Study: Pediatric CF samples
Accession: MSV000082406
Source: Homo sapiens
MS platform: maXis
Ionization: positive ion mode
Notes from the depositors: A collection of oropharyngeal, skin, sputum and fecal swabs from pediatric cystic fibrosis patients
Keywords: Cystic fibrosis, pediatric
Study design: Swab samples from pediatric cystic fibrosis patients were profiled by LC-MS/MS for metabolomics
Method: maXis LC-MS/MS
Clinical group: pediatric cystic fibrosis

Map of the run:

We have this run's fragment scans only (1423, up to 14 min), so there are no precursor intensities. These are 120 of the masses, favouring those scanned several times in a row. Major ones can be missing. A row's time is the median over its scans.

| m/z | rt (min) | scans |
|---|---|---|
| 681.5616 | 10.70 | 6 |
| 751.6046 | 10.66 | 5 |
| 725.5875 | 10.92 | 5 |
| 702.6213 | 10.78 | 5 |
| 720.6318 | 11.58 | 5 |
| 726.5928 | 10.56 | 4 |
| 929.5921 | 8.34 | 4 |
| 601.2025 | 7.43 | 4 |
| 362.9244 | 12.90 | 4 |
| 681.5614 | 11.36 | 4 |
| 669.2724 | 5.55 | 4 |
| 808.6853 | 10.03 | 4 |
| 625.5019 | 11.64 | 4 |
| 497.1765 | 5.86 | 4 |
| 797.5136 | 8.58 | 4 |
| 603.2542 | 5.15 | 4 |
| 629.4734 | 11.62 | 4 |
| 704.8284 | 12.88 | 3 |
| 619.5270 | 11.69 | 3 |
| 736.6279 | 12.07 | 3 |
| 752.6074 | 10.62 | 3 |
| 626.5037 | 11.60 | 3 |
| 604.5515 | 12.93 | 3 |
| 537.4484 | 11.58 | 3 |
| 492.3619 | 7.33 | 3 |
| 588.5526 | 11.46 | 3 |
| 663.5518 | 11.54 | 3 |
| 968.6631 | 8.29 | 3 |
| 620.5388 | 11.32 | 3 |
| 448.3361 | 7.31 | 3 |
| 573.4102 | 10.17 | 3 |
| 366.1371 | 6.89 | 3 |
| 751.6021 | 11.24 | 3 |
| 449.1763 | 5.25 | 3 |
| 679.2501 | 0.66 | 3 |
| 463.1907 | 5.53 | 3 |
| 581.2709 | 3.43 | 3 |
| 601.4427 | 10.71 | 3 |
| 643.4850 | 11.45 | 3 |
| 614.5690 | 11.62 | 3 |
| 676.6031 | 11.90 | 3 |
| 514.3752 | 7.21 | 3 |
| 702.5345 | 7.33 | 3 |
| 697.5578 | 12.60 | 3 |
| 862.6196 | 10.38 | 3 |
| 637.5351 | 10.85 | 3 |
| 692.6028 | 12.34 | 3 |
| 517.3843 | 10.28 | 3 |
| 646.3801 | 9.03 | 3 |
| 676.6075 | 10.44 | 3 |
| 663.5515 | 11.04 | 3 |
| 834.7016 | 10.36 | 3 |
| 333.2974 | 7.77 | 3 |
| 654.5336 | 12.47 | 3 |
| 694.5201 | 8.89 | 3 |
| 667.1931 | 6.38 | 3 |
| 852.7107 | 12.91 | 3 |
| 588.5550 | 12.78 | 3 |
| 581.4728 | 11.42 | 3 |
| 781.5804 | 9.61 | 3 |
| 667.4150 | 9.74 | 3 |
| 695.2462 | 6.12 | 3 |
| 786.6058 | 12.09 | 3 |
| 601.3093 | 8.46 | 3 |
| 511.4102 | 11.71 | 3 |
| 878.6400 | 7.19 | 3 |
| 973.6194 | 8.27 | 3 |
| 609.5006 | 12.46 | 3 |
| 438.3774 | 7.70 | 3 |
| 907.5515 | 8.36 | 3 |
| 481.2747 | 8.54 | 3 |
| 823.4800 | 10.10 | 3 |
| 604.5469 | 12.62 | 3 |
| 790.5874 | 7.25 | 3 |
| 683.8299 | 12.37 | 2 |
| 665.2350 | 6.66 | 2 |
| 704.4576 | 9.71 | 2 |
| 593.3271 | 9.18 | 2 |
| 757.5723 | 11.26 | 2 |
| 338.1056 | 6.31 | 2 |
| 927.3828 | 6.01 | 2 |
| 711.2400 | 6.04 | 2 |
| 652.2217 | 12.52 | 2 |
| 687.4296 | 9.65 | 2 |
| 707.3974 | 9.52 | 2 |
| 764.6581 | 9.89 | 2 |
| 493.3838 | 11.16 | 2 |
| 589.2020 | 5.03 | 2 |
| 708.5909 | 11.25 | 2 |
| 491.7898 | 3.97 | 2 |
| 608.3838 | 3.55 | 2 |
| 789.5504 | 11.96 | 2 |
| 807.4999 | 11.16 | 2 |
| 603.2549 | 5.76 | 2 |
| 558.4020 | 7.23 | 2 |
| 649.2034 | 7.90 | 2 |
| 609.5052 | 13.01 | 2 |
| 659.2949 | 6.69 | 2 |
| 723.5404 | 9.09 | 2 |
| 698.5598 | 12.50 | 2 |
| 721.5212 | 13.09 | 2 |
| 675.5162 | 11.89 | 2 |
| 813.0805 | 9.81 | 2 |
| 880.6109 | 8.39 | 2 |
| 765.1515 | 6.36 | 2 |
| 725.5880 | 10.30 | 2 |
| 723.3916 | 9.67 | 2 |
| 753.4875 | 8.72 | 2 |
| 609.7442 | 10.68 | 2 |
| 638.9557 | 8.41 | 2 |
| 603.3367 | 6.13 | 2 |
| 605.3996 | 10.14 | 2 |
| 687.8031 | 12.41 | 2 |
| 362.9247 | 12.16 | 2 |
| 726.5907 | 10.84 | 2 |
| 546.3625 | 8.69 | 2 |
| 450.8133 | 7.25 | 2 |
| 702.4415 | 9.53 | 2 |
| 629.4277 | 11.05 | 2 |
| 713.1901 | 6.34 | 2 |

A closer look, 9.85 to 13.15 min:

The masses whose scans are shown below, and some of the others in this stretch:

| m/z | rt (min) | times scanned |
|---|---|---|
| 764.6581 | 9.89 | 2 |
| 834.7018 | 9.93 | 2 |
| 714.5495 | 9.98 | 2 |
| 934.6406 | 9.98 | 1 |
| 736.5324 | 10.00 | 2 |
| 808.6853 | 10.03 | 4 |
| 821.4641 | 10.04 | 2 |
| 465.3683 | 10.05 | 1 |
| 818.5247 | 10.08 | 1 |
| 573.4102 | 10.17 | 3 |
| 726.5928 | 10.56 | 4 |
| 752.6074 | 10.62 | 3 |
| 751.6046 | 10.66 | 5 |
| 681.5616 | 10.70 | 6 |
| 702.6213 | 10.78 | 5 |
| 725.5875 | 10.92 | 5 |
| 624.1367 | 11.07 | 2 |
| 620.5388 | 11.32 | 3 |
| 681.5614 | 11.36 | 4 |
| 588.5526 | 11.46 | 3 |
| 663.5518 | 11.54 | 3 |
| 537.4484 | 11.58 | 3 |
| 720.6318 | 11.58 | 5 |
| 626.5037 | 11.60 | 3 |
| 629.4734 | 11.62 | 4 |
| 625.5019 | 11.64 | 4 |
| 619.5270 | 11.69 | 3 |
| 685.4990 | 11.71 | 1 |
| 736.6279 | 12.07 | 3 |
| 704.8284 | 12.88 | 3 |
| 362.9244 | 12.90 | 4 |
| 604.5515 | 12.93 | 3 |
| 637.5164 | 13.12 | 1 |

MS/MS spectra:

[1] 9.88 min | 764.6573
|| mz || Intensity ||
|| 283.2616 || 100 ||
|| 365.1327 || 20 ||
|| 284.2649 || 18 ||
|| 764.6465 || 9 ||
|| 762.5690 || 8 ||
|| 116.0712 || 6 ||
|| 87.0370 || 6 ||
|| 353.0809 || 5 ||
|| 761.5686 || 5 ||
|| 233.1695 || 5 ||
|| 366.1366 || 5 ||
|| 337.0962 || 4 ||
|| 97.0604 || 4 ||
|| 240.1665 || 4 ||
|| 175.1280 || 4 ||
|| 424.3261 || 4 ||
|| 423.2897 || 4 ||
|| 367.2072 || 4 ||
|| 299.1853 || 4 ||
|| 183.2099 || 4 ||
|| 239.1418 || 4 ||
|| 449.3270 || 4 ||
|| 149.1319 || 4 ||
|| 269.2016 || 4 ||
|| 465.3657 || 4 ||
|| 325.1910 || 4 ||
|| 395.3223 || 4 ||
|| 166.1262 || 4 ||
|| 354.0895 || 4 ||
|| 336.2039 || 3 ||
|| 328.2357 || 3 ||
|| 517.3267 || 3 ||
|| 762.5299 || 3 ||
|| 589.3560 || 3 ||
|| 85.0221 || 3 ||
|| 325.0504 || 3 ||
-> Tentative composition C43H90NO9+. A better scan would help confirm this.
Candidates for C43H86O9 [M+NH4]+, with the chance of each:
  CCCCCCCCCCCCCCCC(=O)OCCOCCOCCOCCOCCOCCOCCOCCCCCCCCCCCCC: 0.34
  not listed: 0.66
Peak assignments:
  283.2616 = C18H35O2+
  424.3261 = C21H46NO7+

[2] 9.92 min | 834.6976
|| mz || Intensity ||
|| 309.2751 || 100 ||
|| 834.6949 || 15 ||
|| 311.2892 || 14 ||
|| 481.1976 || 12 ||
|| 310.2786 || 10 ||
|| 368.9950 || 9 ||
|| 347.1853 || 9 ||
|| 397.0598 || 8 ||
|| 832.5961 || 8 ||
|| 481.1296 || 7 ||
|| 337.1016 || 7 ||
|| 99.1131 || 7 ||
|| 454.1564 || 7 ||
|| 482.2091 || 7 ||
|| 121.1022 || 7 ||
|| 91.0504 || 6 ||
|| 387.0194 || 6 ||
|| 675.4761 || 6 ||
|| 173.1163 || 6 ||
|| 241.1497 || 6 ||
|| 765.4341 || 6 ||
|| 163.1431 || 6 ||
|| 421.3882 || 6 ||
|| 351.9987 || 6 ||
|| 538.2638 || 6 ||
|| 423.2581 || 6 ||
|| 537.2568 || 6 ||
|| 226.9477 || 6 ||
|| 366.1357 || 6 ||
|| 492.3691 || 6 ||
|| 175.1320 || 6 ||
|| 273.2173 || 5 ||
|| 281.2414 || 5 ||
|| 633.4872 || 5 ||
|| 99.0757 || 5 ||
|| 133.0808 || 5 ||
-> Tentative composition C54H92NO5+. This ion alone may not settle the call. Much of the strong signal is not assigned to this ion.

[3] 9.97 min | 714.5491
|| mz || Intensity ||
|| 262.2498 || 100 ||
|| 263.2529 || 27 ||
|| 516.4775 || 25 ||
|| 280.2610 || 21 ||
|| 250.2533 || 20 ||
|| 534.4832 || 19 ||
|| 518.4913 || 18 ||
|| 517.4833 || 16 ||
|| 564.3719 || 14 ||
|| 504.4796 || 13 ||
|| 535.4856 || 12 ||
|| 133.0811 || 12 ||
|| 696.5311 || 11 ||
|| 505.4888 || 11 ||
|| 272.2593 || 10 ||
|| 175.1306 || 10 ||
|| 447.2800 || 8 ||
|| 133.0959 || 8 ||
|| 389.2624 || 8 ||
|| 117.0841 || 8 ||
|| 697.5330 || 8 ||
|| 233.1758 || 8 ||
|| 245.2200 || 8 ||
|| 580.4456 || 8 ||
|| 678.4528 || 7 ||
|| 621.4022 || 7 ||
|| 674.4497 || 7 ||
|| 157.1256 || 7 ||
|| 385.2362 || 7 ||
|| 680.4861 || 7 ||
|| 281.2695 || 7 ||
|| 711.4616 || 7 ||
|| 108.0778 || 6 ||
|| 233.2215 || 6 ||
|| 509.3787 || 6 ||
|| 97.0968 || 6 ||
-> Tentative composition C40H76NO9+. A better scan would help confirm this.

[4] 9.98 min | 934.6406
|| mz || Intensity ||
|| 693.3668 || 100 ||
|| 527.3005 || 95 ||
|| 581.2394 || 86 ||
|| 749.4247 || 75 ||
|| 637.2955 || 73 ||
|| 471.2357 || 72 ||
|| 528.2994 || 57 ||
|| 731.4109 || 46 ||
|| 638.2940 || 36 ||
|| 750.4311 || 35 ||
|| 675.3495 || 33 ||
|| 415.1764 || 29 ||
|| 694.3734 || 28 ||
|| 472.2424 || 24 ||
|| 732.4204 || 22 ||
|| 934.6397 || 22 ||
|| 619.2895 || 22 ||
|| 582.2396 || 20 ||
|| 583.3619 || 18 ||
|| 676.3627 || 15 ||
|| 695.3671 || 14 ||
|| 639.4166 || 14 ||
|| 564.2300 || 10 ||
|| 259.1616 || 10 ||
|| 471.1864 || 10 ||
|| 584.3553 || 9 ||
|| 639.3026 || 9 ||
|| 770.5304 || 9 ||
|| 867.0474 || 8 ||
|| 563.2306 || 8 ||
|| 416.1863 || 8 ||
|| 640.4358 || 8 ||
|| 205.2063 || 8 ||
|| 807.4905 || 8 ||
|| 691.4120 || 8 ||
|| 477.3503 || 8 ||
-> Tentative composition C56H88NO10+.
Peak assignments:
  415.1764 = C26H25NO4+•
  416.1863 = C26H26NO4+
  471.2357 = C27H35O7+
  472.2424 = C27H36O7+•
  477.3503 = C36H45+
  527.3005 = C31H43O7+
  581.2394 = C32H37O10+
  583.3619 = C35H51O7+
  584.3553 = C34H50NO7+
  637.2955 = C36H45O10+
  638.2940 = C35H44NO10+
  640.4358 = C42H58NO4+
  695.3671 = C39H53NO10+•
  732.4204 = C44H60O9+•
  749.4247 = C44H61O10+ loss of C12H27N
  934.6397 = C56H88NO10+ (precursor)

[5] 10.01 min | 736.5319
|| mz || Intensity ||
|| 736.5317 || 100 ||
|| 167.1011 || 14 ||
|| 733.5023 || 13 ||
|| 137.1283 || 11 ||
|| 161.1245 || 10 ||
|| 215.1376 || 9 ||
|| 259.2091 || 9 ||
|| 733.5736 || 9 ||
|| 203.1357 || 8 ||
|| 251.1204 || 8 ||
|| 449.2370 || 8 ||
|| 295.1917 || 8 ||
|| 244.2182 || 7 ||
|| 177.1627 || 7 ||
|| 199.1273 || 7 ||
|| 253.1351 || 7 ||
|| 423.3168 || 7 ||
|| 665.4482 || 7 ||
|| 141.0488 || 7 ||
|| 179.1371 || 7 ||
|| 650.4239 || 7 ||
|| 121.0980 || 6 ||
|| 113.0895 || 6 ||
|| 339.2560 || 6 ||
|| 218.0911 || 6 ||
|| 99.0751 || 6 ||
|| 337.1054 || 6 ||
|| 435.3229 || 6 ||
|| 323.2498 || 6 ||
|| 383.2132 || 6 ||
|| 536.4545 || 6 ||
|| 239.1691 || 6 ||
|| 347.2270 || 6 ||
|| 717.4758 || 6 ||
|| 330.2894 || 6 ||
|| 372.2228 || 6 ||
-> Tentative composition C40H75NNaO9+. This ion alone may not settle the call.

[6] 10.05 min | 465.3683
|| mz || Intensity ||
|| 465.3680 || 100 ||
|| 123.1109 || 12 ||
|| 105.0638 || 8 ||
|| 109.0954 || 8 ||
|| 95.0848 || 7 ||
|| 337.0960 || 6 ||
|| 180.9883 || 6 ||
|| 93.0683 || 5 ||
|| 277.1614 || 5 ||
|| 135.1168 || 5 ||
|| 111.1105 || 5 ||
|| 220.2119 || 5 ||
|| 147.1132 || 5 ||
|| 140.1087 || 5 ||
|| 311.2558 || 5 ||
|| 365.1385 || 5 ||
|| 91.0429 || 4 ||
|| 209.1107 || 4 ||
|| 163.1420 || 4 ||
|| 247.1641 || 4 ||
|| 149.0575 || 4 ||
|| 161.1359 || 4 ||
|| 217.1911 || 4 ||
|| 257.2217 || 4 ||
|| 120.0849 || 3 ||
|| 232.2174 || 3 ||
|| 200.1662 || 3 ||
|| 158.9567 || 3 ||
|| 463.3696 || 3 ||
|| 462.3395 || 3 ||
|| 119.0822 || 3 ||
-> Tentative composition C30H50NaO2+. This ion alone may not settle the call.

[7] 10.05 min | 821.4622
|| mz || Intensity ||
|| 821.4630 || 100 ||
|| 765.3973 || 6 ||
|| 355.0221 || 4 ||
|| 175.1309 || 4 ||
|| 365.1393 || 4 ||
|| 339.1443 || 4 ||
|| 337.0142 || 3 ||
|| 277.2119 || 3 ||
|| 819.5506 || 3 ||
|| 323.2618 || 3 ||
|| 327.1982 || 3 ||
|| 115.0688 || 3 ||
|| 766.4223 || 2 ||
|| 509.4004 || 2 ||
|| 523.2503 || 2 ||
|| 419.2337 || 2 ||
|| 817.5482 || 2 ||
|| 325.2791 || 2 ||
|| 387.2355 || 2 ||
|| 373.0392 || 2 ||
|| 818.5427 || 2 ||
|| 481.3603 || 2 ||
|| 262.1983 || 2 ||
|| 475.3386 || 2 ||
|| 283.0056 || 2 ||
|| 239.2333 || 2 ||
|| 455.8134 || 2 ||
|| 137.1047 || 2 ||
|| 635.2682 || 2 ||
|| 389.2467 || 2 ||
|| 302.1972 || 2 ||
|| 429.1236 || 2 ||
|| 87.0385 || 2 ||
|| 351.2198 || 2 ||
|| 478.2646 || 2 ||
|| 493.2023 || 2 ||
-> Tentative composition C42H70NaO14+. A better scan would help confirm this.

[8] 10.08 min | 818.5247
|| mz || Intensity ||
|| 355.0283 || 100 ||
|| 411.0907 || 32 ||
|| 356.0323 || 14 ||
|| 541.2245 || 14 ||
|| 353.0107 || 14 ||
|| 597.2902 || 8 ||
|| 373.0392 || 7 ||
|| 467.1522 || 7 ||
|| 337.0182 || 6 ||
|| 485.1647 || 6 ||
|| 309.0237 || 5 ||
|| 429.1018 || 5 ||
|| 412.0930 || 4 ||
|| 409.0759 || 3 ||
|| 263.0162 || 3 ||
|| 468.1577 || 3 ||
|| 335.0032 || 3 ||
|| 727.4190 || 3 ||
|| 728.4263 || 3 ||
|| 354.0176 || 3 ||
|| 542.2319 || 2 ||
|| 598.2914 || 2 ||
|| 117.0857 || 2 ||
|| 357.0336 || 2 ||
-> Tentative composition C42H76NO14+. This ion alone may not settle the call.
Peak assignments:
  309.0237 = C13H9O9+
  337.0182 = C14H9O10+
  355.0283 = C14H11O11+
  373.0392 = C14H13O12+
  411.0907 = C18H19O11+
  429.1018 = C18H21O12+

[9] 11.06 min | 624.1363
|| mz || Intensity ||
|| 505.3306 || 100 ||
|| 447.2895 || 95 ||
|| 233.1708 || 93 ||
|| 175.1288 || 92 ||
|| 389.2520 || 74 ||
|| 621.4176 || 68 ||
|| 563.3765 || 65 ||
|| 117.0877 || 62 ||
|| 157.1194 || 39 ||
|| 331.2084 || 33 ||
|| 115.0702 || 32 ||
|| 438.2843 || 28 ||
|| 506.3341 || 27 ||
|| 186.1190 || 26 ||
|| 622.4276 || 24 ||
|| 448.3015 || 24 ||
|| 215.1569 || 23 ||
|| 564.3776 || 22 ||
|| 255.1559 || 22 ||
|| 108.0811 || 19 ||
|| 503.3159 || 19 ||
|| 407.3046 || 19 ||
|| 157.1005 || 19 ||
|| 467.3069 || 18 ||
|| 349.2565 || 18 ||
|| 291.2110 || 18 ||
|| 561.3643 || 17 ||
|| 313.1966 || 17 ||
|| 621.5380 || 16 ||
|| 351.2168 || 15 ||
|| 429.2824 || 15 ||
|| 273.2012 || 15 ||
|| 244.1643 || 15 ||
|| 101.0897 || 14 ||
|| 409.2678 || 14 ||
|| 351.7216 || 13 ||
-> Fragments with one fitting formula: 157.1005 C12H13+, 108.0811 C7H10N+.

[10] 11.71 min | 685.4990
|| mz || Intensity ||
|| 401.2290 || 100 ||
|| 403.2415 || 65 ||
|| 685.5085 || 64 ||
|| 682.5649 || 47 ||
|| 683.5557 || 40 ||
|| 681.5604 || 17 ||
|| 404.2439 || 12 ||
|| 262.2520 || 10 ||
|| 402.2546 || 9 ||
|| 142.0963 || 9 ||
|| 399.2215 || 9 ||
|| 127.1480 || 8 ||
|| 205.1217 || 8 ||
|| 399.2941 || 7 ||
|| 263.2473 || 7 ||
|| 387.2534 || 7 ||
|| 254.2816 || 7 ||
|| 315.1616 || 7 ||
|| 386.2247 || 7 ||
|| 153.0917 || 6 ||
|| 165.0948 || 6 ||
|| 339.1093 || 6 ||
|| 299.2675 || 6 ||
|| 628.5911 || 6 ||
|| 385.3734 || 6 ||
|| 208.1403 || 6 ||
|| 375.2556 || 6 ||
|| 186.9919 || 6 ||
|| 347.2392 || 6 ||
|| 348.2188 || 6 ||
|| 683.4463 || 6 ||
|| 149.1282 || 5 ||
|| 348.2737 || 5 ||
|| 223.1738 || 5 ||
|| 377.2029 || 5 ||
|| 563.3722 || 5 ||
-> Fragments with one fitting formula: 149.1282 C6H17N2O2+, 142.0963 C6H12N3O+, 127.1480 C9H19+.

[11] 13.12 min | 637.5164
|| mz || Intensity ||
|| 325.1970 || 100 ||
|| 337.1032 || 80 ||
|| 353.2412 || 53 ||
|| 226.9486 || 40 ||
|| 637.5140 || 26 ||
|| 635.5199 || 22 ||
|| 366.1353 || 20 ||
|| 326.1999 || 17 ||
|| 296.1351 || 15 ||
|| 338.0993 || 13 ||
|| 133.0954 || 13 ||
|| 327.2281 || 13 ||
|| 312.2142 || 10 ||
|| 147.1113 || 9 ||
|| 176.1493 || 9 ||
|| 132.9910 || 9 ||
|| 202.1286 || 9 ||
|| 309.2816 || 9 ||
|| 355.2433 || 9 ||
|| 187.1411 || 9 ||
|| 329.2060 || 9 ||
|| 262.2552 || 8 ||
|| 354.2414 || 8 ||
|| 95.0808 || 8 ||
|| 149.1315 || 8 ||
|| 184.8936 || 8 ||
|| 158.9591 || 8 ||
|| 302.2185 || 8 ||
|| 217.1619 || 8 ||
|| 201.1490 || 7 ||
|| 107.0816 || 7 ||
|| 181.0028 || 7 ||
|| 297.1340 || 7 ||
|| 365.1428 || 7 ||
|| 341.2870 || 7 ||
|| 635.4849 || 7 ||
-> Fragments with one fitting formula: 149.1315 C11H17+.

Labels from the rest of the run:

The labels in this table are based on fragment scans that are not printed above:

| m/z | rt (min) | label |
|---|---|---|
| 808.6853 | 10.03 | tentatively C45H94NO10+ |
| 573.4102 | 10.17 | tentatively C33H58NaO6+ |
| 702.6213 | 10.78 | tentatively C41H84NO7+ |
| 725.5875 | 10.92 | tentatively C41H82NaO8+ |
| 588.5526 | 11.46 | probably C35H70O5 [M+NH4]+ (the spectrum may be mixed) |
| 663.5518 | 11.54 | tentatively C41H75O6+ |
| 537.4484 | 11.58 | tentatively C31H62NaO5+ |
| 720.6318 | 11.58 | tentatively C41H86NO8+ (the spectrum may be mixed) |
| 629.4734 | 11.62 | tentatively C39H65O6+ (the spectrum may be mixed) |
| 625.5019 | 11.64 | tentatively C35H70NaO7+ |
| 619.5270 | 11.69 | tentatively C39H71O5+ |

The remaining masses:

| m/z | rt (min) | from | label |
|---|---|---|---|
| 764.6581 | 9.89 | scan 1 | tentatively C43H90NO9+ |
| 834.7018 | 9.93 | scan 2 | tentatively C54H92NO5+ (the spectrum may be mixed) |
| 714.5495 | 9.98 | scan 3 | tentatively C40H76NO9+ |
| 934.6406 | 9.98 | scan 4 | tentatively C56H88NO10+ |
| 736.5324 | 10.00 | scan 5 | tentatively C40H75NNaO9+ |
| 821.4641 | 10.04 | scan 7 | tentatively C42H70NaO14+ |
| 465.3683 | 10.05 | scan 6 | tentatively C30H50NaO2+ |
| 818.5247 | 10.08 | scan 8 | tentatively C42H76NO14+ |
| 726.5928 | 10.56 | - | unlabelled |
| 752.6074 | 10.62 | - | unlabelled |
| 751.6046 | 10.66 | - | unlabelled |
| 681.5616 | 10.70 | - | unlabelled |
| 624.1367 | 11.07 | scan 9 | unlabelled |
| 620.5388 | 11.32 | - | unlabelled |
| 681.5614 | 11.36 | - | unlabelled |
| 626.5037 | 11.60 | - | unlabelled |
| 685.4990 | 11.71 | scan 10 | unlabelled |
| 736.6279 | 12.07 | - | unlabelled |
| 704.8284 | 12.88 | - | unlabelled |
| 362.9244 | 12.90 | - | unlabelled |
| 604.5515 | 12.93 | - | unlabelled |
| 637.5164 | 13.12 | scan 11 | unlabelled |